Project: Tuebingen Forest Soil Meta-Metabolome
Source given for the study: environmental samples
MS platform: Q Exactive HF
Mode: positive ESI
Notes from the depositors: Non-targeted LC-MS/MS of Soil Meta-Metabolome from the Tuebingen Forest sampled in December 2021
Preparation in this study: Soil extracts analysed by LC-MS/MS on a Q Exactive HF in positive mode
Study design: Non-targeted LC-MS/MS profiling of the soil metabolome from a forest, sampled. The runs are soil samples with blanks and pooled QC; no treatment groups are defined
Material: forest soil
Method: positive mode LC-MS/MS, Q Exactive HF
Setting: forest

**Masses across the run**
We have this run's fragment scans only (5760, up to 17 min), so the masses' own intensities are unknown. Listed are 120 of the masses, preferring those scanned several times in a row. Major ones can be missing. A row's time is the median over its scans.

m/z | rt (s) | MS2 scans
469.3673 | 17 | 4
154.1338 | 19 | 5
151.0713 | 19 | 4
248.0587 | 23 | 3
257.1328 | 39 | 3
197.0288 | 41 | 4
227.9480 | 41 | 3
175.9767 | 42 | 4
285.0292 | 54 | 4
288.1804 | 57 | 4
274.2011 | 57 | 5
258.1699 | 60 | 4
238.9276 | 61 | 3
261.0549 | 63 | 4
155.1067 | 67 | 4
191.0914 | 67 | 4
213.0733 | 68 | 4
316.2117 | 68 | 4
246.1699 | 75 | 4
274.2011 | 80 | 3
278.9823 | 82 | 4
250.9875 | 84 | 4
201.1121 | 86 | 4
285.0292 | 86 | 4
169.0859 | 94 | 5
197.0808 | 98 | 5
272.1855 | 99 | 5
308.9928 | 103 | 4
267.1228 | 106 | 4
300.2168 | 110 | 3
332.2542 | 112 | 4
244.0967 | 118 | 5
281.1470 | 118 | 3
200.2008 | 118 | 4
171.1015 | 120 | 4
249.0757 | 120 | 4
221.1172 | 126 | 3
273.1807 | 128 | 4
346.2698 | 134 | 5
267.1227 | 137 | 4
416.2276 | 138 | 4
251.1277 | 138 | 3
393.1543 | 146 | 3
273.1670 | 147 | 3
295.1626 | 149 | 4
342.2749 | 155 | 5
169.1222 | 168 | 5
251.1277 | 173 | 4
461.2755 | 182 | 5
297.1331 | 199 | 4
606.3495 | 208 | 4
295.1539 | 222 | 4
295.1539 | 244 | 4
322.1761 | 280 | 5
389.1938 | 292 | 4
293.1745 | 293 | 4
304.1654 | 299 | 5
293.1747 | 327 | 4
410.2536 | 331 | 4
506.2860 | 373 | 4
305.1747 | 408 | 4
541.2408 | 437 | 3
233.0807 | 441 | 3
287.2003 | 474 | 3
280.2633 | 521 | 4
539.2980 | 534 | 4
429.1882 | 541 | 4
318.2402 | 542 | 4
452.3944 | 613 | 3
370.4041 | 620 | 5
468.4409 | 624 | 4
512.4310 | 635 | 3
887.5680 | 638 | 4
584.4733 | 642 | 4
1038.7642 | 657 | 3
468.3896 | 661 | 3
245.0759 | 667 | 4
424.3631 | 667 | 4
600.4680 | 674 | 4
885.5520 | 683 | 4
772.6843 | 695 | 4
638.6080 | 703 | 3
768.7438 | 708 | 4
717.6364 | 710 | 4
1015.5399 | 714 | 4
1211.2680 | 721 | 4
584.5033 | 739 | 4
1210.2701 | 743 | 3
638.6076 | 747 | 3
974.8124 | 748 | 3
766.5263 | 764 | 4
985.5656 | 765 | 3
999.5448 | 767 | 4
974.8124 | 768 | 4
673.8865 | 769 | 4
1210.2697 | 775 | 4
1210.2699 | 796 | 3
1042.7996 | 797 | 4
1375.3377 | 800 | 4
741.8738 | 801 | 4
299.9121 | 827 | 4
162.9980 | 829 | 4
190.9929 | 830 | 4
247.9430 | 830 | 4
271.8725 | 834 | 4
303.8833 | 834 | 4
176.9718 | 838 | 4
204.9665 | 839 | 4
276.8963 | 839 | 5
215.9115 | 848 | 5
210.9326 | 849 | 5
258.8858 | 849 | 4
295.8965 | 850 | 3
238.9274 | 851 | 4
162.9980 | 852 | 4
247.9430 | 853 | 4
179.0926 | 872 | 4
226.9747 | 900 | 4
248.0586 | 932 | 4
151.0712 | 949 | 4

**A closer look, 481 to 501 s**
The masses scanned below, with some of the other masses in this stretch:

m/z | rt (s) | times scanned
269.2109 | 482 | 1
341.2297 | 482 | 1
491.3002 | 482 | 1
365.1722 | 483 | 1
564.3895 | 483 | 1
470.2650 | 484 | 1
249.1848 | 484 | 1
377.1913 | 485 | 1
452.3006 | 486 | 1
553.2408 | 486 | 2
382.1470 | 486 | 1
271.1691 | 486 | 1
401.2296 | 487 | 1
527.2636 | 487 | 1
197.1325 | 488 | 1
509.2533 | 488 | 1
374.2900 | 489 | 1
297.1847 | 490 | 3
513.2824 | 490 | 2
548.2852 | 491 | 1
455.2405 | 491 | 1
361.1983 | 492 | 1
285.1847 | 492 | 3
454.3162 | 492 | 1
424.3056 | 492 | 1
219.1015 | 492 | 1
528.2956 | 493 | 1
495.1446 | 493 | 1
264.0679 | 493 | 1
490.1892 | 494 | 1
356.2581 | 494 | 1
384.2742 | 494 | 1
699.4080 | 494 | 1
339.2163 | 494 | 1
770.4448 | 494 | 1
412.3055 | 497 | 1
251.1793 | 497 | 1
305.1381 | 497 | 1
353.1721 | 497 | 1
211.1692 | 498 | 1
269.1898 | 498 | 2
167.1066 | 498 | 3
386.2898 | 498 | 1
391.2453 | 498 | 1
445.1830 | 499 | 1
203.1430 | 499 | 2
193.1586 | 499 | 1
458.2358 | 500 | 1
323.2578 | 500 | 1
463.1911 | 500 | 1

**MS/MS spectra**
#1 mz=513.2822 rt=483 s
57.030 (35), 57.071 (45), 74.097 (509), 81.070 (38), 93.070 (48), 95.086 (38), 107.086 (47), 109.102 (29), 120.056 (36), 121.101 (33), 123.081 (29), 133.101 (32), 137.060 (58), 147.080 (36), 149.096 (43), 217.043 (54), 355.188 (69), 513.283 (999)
Fragments with one fitting formula: 120.056 C6H6N3+, 109.102 C8H13+, 107.086 C8H11+, 95.086 C7H11+, 93.070 C7H9+, 81.070 C6H9+, 74.097 C4H12N+. No confident formula. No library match.

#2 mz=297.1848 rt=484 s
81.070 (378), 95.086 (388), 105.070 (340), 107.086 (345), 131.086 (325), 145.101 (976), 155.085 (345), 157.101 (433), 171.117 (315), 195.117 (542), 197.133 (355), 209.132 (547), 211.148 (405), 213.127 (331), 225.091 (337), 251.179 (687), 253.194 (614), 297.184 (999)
Composition C20H25O2+; not identified further.
Annotated peaks:
- 297.184 precursor
- 251.179 C19H23+ loss of CH2O2
- 225.091 C15H13O2+ loss of C5H12
- 213.127 C15H17O+ loss of C5H8O
- 211.148 C16H19+ loss of C4H6O2
- 209.132 C16H17+ loss of C4H8O2
- 197.133 C15H17+
- 195.117 C15H15+
- 171.117 C13H15+
- 157.101 C12H13+
- 155.085 C12H11+
- 107.086 C8H11+
- 105.070 C8H9+
- 95.086 C7H11+
- 81.070 C6H9+

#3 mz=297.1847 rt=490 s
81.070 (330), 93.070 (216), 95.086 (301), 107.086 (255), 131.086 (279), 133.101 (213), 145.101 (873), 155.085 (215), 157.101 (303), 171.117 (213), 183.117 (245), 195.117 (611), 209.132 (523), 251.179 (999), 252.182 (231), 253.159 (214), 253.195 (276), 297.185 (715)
Composition C20H25O2+; not identified further.
Annotated peaks:
- 297.185 precursor
- 253.159 C18H21O+ loss of C2H4O
- 251.179 C19H23+ loss of CH2O2
- 209.132 C16H17+ loss of C4H8O2
- 195.117 C15H15+
- 183.117 C14H15+
- 171.117 C13H15+
- 157.101 C12H13+
- 155.085 C12H11+
- 107.086 C8H11+
- 95.086 C7H11+
- 93.070 C7H9+
- 81.070 C6H9+

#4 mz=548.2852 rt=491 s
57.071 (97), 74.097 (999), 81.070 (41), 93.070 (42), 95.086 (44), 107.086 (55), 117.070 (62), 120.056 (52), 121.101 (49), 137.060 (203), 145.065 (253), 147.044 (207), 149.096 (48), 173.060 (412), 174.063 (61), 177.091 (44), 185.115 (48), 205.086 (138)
Best ion formula, uncertain: C29H42NO9+. This ion alone may not settle the call.
Annotated peaks:
- 205.086 C12H13O3+
- 177.091 C11H13O2+
- 173.060 C11H9O2+
- 147.044 C9H7O2+
- 145.065 C10H9O+
- 137.060 C8H9O2+
- 117.070 C9H9+
- 107.086 C8H11+
- 95.086 C7H11+
- 93.070 C7H9+
- 81.070 C6H9+
- 57.071 C4H9+

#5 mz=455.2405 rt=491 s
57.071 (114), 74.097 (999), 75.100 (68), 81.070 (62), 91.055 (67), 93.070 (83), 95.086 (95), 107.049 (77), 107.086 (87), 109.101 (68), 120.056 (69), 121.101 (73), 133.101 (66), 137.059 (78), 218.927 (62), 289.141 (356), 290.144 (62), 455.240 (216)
Best ion formula, uncertain: C25H36NaO6+. This ion alone may not settle the call. Some main peaks are unassigned, so the spectrum may be mixed.

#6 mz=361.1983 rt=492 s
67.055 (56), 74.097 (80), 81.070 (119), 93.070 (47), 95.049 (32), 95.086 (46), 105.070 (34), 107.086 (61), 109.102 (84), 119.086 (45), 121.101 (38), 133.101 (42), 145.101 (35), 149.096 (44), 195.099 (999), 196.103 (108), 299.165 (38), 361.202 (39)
Best ion formula, uncertain: C19H30NaO5+.
Annotated peaks:
- 361.202 precursor
- 195.099 C9H16NaO3+
- 119.086 C9H11+
- 109.102 C8H13+
- 107.086 C8H11+
- 95.086 C7H11+
- 93.070 C7H9+
- 81.070 C6H9+
- 67.055 C5H7+

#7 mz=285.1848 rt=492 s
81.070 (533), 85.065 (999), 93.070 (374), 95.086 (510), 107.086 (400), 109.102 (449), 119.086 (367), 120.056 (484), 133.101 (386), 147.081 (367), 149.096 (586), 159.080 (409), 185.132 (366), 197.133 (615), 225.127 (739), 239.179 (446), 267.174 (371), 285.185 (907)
Composition C19H25O2+; not identified further.
Annotated peaks:
- 285.185 precursor
- 239.179 C18H23+ loss of CH2O2
- 225.127 C16H17O+ loss of C3H8O
- 197.133 C15H17+ loss of C4H8O2
- 185.132 C14H17+
- 159.080 C11H11O+
- 119.086 C9H11+
- 109.102 C8H13+
- 107.086 C8H11+
- 95.086 C7H11+
- 93.070 C7H9+
- 85.065 C5H9O+
- 81.070 C6H9+

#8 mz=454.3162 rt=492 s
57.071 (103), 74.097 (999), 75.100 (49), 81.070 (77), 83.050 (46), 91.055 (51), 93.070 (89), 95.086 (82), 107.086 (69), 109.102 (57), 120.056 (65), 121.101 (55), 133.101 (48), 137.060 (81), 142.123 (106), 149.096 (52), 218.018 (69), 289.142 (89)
Composition C25H44NO6+; not identified further.
Annotated peaks:
- 137.060 C8H9O2+
- 109.102 C8H13+
- 107.086 C8H11+
- 95.086 C7H11+
- 93.070 C7H9+
- 91.055 C7H7+
- 83.050 C5H7O+
- 81.070 C6H9+
- 57.071 C4H9+

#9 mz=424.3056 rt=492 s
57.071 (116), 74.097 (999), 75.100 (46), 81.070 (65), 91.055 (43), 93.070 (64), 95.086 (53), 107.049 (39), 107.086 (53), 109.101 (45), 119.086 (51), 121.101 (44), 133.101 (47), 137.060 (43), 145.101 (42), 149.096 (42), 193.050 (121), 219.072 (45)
Composition C24H42NO5+; not identified further.
Annotated peaks:
- 193.050 C10H9O4+
- 137.060 C8H9O2+
- 119.086 C9H11+
- 109.101 C8H13+
- 107.086 C8H11+
- 95.086 C7H11+
- 93.070 C7H9+
- 91.055 C7H7+
- 81.070 C6H9+
- 57.071 C4H9+

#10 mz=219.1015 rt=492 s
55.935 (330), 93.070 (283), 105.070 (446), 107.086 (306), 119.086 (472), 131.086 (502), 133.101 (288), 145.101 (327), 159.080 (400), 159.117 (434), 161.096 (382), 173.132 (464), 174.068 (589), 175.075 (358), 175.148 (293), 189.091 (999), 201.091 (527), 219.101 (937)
Composition C13H15O3+; not identified further.
Annotated peaks:
- 219.101 precursor
- 201.091 C13H13O2+ loss of H2O
- 189.091 C12H13O2+ loss of CH2O
- 175.075 C11H11O2+ loss of C2H4O
- 174.068 C11H10O2+•
- 161.096 C11H13O+ loss of C2H2O2
- 159.080 C11H11O+ loss of C2H4O2
- 119.086 C9H11+
- 107.086 C8H11+
- 105.070 C8H9+
- 93.070 C7H9+

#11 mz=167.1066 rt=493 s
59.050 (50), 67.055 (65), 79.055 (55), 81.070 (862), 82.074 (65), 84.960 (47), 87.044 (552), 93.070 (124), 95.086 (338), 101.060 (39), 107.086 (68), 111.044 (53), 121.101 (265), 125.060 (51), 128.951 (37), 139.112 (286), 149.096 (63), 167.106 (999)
Composition C10H15O2+; not identified further.
Annotated peaks:
- 167.106 precursor
- 139.112 C9H15O+ loss of CO
- 125.060 C7H9O2+ loss of C3H6
- 111.044 C6H7O2+ loss of C4H8
- 107.086 C8H11+ loss of C2H4O2
- 101.060 C5H9O2+ loss of C5H6
- 95.086 C7H11+ loss of C3H4O2
- 93.070 C7H9+ loss of C3H6O2
- 87.044 C4H7O2+ loss of C6H8
- 81.070 C6H9+ loss of C4H6O2
- 79.055 C6H7+ loss of C4H8O2
- 67.055 C5H7+
- 59.050 C3H7O+

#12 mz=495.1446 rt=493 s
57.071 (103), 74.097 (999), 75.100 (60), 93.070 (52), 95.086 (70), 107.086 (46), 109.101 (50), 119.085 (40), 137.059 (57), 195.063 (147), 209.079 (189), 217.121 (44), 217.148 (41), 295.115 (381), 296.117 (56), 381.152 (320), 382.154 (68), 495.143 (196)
Fragments with one fitting formula: 109.101 C8H13+, 95.086 C7H11+, 93.070 C7H9+, 74.097 C4H12N+, 57.071 C4H9+. No confident formula. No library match.

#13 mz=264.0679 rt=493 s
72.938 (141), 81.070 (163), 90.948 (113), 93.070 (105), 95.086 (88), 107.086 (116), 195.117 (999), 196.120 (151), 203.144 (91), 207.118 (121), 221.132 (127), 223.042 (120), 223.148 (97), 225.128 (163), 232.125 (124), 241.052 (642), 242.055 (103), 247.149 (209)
Fragments with one fitting formula: 107.086 C8H11+, 95.086 C7H11+, 93.070 C7H9+, 81.070 C6H9+. No confident formula. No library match.

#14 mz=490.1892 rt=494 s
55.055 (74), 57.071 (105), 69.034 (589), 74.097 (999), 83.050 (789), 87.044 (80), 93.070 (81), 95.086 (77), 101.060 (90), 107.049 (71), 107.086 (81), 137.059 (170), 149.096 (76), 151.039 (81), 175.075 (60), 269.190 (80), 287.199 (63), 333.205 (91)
Fragments with one fitting formula: 151.039 C8H7O3+, 107.086 C8H11+, 107.049 C7H7O+, 101.060 C5H9O2+, 95.086 C7H11+, 93.070 C7H9+, 87.044 C4H7O2+, 83.050 C5H7O+, 74.097 C4H12N+, 69.034 C4H5O+, 55.055 C4H7+. No confident formula. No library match.

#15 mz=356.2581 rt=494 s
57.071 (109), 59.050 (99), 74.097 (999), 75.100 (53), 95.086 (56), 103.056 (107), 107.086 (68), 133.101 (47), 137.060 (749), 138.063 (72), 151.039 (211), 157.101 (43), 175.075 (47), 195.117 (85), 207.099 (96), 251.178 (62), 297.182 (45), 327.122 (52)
Composition C23H34NO2+; not identified further. This scan alone may not settle the call.
Annotated peaks:
- 195.117 C15H15+
- 175.075 C11H11O2+
- 157.101 C12H13+
- 137.060 C8H9O2+
- 107.086 C8H11+
- 95.086 C7H11+
- 74.097 C4H12N+
- 59.050 C3H7O+
- 57.071 C4H9+

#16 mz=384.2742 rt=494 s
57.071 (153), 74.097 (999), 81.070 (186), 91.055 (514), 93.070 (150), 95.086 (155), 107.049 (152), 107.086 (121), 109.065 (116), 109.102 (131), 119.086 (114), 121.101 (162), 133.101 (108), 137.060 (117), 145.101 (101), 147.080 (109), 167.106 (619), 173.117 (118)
Composition C21H38NO5+; not identified further.
Annotated peaks:
- 173.117 C9H17O3+
- 167.106 C10H15O2+
- 137.060 C8H9O2+
- 119.086 C9H11+
- 109.102 C8H13+
- 109.065 C7H9O+
- 107.086 C8H11+
- 107.049 C7H7O+
- 95.086 C7H11+
- 93.070 C7H9+
- 91.055 C7H7+
- 81.070 C6H9+
- 57.071 C4H9+

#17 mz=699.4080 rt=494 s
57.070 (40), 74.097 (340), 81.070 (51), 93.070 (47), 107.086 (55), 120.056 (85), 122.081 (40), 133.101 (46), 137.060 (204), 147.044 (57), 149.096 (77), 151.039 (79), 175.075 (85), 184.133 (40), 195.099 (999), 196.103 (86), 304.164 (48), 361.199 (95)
Best ion formula, uncertain: C38H60NaO10+.
Annotated peaks:
- 361.199 C19H30NaO5+
- 195.099 C9H16NaO3+
- 151.039 C8H7O3+
- 147.044 C9H7O2+
- 137.060 C8H9O2+
- 107.086 C8H11+
- 93.070 C7H9+
- 81.070 C6H9+
- 57.070 C4H9+

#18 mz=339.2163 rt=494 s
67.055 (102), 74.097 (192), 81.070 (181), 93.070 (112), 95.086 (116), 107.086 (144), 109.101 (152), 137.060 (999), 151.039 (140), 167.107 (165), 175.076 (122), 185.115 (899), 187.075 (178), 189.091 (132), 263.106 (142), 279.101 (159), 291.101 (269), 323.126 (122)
Best ion formula, uncertain: C19H31O5+.
Annotated peaks:
- 175.076 C11H11O2+
- 167.107 C10H15O2+
- 151.039 C8H7O3+
- 137.060 C8H9O2+
- 109.101 C8H13+
- 107.086 C8H11+
- 95.086 C7H11+
- 93.070 C7H9+
- 81.070 C6H9+
- 67.055 C5H7+
Ranked candidates for C19H30O5 [M+H]+:
- Shiromodiol diacetate, CC(=O)OC1CC(C)=CCCC2(C)OC2C(OC(C)=O)C1C(C)C 0.19
- CC(=O)OCC=C(C)CCC=C(C)C(CC=C(C)CO)OC(C)=O 0.08
- CC(=O)OCC(C)=CCC(OC(C)=O)C(C)=CCCC(C)=CCO 0.07
- other 0.66

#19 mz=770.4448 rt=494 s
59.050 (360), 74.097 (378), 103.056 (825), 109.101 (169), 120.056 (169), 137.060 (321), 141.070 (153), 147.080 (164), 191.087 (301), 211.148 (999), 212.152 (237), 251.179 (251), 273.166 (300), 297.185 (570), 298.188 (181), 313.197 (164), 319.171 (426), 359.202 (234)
Fragments with one fitting formula: 120.056 C6H6N3+, 109.101 C8H13+, 74.097 C4H12N+, 59.050 C3H7O+. No confident formula. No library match.

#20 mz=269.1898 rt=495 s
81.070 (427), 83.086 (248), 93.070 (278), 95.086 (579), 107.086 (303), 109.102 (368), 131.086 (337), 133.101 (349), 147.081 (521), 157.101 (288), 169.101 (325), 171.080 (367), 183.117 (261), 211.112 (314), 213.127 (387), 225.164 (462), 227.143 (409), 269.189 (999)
Composition C19H25O+; not identified further.
Annotated peaks:
- 269.189 precursor
- 227.143 C16H19O+ loss of C3H6
- 225.164 C17H21+ loss of C2H4O
- 213.127 C15H17O+ loss of C4H8
- 211.112 C15H15O+ loss of C4H10
- 183.117 C14H15+ loss of C5H10O
- 171.080 C12H11O+ loss of C7H14
- 169.101 C13H13+
- 157.101 C12H13+
- 109.102 C8H13+
- 107.086 C8H11+
- 95.086 C7H11+
- 93.070 C7H9+
- 83.086 C6H11+
- 81.070 C6H9+

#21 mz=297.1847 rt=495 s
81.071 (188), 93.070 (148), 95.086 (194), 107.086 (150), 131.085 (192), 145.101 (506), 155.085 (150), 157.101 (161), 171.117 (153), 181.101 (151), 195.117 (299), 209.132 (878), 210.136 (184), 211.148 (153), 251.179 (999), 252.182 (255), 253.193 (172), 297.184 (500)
Composition C20H25O2+; not identified further.
Annotated peaks:
- 297.184 precursor
- 251.179 C19H23+ loss of CH2O2
- 211.148 C16H19+ loss of C4H6O2
- 209.132 C16H17+ loss of C4H8O2
- 195.117 C15H15+
- 181.101 C14H13+
- 171.117 C13H15+
- 157.101 C12H13+
- 155.085 C12H11+
- 107.086 C8H11+
- 95.086 C7H11+
- 93.070 C7H9+
- 81.071 C6H9+

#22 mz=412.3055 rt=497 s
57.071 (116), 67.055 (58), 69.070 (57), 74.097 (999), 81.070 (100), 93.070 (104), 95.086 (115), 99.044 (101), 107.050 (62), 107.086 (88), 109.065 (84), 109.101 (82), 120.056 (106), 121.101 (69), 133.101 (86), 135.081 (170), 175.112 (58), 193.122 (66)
Composition C23H42NO5+; not identified further.
Annotated peaks:
- 193.122 C12H17O2+
- 175.112 C12H15O+
- 109.101 C8H13+
- 109.065 C7H9O+
- 107.086 C8H11+
- 107.050 C7H7O+
- 99.044 C5H7O2+
- 95.086 C7H11+
- 93.070 C7H9+
- 81.070 C6H9+
- 69.070 C5H9+
- 67.055 C5H7+
- 57.071 C4H9+

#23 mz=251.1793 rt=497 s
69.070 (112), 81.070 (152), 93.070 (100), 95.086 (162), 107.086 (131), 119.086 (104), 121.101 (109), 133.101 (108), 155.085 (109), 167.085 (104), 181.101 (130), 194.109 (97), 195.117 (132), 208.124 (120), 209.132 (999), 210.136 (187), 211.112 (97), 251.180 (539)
Composition C19H23+; not identified further. This scan alone may not settle the call.
Annotated peaks:
- 251.180 precursor
- 209.132 C16H17+ loss of C3H6
- 208.124 C16H16+•
- 195.117 C15H15+ loss of C4H8
- 181.101 C14H13+ loss of C5H10
- 167.085 C13H11+ loss of C6H12
- 155.085 C12H11+ loss of C7H12
- 119.086 C9H11+
- 107.086 C8H11+
- 95.086 C7H11+
- 93.070 C7H9+
- 81.070 C6H9+
- 69.070 C5H9+

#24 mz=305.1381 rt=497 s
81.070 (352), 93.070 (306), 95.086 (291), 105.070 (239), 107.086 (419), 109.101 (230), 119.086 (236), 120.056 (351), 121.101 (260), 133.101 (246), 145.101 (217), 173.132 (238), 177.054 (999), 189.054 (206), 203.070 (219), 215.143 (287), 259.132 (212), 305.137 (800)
Composition C17H21O5+; not identified further.
Annotated peaks:
- 305.137 precursor
- 215.143 C15H19O+ loss of C2H2O4
- 203.070 C12H11O3+
- 189.054 C11H9O3+
- 177.054 C10H9O3+
- 173.132 C13H17+
- 119.086 C9H11+
- 109.101 C8H13+
- 107.086 C8H11+
- 105.070 C8H9+
- 95.086 C7H11+
- 93.070 C7H9+
- 81.070 C6H9+

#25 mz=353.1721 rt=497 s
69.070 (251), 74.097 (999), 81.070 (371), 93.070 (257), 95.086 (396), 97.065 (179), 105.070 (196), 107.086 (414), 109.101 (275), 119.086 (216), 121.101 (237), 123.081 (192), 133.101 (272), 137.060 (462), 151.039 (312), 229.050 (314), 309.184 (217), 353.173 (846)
Best ion formula, uncertain: C20H26NaO4+.
Annotated peaks:
- 353.173 precursor
- 309.184 C19H26NaO2+ loss of CO2
- 151.039 C8H7O3+
- 137.060 C8H9O2+
- 119.086 C9H11+
- 109.101 C8H13+
- 107.086 C8H11+
- 105.070 C8H9+
- 97.065 C6H9O+
- 95.086 C7H11+
- 93.070 C7H9+
- 81.070 C6H9+
- 69.070 C5H9+

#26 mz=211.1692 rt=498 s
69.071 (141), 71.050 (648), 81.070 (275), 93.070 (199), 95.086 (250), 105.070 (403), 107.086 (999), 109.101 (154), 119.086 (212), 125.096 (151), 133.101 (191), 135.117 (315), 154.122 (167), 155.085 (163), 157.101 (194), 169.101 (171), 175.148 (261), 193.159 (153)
Likely formula C13H22O2 ([M+H]+, ion C13H23O2+).
Annotated peaks:
- 193.159 C13H21O+ loss of H2O
- 175.148 C13H19+ loss of 2 H2O
- 135.117 C10H15+ loss of C3H8O2
- 125.096 C8H13O+ loss of C5H10O
- 109.101 C8H13+
- 107.086 C8H11+
- 105.070 C8H9+
- 95.086 C7H11+
- 93.070 C7H9+
- 81.070 C6H9+
- 71.050 C4H7O+
- 69.071 C5H9+
Ranked candidates for C13H22O2 [M+H]+:
- CC(=O)CCC=C(C)CCC(=O)C(C)C (in silico) 0.09
- C=C1CCC(O)C(C)(C)C1CCC(C)=O 0.07
- 4-(4-hydroxy-2,6,6-trimethylcyclohexen-1-yl)butan-2-one, CC(=O)CCC1=C(C)CC(O)CC1(C)C 0.04
- other 0.80

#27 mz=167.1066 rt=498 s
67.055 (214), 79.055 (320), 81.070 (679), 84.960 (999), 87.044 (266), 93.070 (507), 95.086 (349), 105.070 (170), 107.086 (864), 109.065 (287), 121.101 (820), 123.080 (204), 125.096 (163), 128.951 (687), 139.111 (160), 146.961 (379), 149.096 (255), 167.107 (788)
Likely formula C10H14O2 ([M+H]+, ion C10H15O2+).
Annotated peaks:
- 167.107 precursor
- 139.111 C9H15O+ loss of CO
- 125.096 C8H13O+ loss of C2H2O
- 109.065 C7H9O+ loss of C3H6O
- 107.086 C8H11+ loss of C2H4O2
- 105.070 C8H9+ loss of C2H6O2
- 95.086 C7H11+ loss of C3H4O2
- 93.070 C7H9+ loss of C3H6O2
- 87.044 C4H7O2+ loss of C6H8
- 81.070 C6H9+ loss of C4H6O2
- 79.055 C6H7+ loss of C4H8O2
- 67.055 C5H7+

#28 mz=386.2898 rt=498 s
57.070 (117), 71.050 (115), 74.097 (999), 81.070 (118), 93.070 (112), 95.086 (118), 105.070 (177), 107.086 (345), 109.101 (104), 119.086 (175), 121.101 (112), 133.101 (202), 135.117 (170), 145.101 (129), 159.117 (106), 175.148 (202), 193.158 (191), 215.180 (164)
Best ion formula, uncertain: C21H40NO5+.
Annotated peaks:
- 193.158 C13H21O+
- 175.148 C13H19+
- 135.117 C10H15+
- 119.086 C9H11+
- 109.101 C8H13+
- 107.086 C8H11+
- 105.070 C8H9+
- 95.086 C7H11+
- 93.070 C7H9+
- 81.070 C6H9+
- 74.097 C4H12N+
- 71.050 C4H7O+
- 57.070 C4H9+

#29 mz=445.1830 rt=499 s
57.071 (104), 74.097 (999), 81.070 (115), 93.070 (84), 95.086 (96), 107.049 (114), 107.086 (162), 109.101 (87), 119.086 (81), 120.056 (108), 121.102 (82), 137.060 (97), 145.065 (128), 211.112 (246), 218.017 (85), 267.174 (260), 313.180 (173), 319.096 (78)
Best ion formula, uncertain: C22H30NaO8+. This scan alone may not settle the call.

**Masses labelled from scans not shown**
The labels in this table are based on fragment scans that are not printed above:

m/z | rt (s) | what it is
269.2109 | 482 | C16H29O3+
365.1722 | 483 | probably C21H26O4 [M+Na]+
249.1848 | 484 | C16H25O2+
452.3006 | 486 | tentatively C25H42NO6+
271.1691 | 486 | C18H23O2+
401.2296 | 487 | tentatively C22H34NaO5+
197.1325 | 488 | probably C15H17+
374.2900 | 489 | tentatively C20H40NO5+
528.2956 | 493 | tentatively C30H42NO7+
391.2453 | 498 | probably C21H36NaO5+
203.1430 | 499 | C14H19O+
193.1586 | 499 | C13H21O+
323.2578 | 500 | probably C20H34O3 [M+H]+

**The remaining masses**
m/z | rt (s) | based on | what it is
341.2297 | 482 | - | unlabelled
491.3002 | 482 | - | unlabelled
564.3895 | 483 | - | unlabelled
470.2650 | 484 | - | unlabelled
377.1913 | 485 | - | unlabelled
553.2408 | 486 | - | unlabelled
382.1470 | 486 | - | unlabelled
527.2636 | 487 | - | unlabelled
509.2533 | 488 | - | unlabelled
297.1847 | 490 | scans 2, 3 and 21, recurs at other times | C20H25O2+ (perhaps background, or a peak's tail)
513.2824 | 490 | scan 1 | unlabelled
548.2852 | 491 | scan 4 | tentatively C29H42NO9+
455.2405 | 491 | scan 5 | tentatively C25H36NaO6+ (the spectrum may be mixed)
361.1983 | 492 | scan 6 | tentatively C19H30NaO5+
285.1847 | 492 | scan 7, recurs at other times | C19H25O2+ (perhaps background, or a peak's tail)
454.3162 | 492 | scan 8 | C25H44NO6+
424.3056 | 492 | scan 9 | C24H42NO5+
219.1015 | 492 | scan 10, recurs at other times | C13H15O3+ (perhaps background, or a peak's tail)
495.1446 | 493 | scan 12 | unlabelled
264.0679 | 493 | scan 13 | unlabelled
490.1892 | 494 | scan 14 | unlabelled
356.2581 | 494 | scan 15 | probably C23H34NO2+
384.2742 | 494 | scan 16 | C21H38NO5+
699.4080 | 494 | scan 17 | tentatively C38H60NaO10+
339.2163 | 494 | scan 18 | tentatively C19H31O5+
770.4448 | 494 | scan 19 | unlabelled
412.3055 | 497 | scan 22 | C23H42NO5+
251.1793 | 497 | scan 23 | probably C19H23+
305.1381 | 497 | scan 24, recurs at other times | C17H21O5+ (perhaps background, or a peak's tail)
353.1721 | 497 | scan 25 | tentatively C20H26NaO4+
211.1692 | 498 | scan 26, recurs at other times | probably C13H22O2 [M+H]+ (perhaps background, or a peak's tail)
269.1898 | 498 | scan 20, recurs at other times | C19H25O+ (perhaps background, or a peak's tail)
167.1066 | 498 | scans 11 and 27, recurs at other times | probably C10H14O2 [M+H]+ (perhaps background, or a peak's tail)
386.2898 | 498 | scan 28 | tentatively C21H40NO5+
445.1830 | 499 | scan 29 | tentatively C22H30NaO8+
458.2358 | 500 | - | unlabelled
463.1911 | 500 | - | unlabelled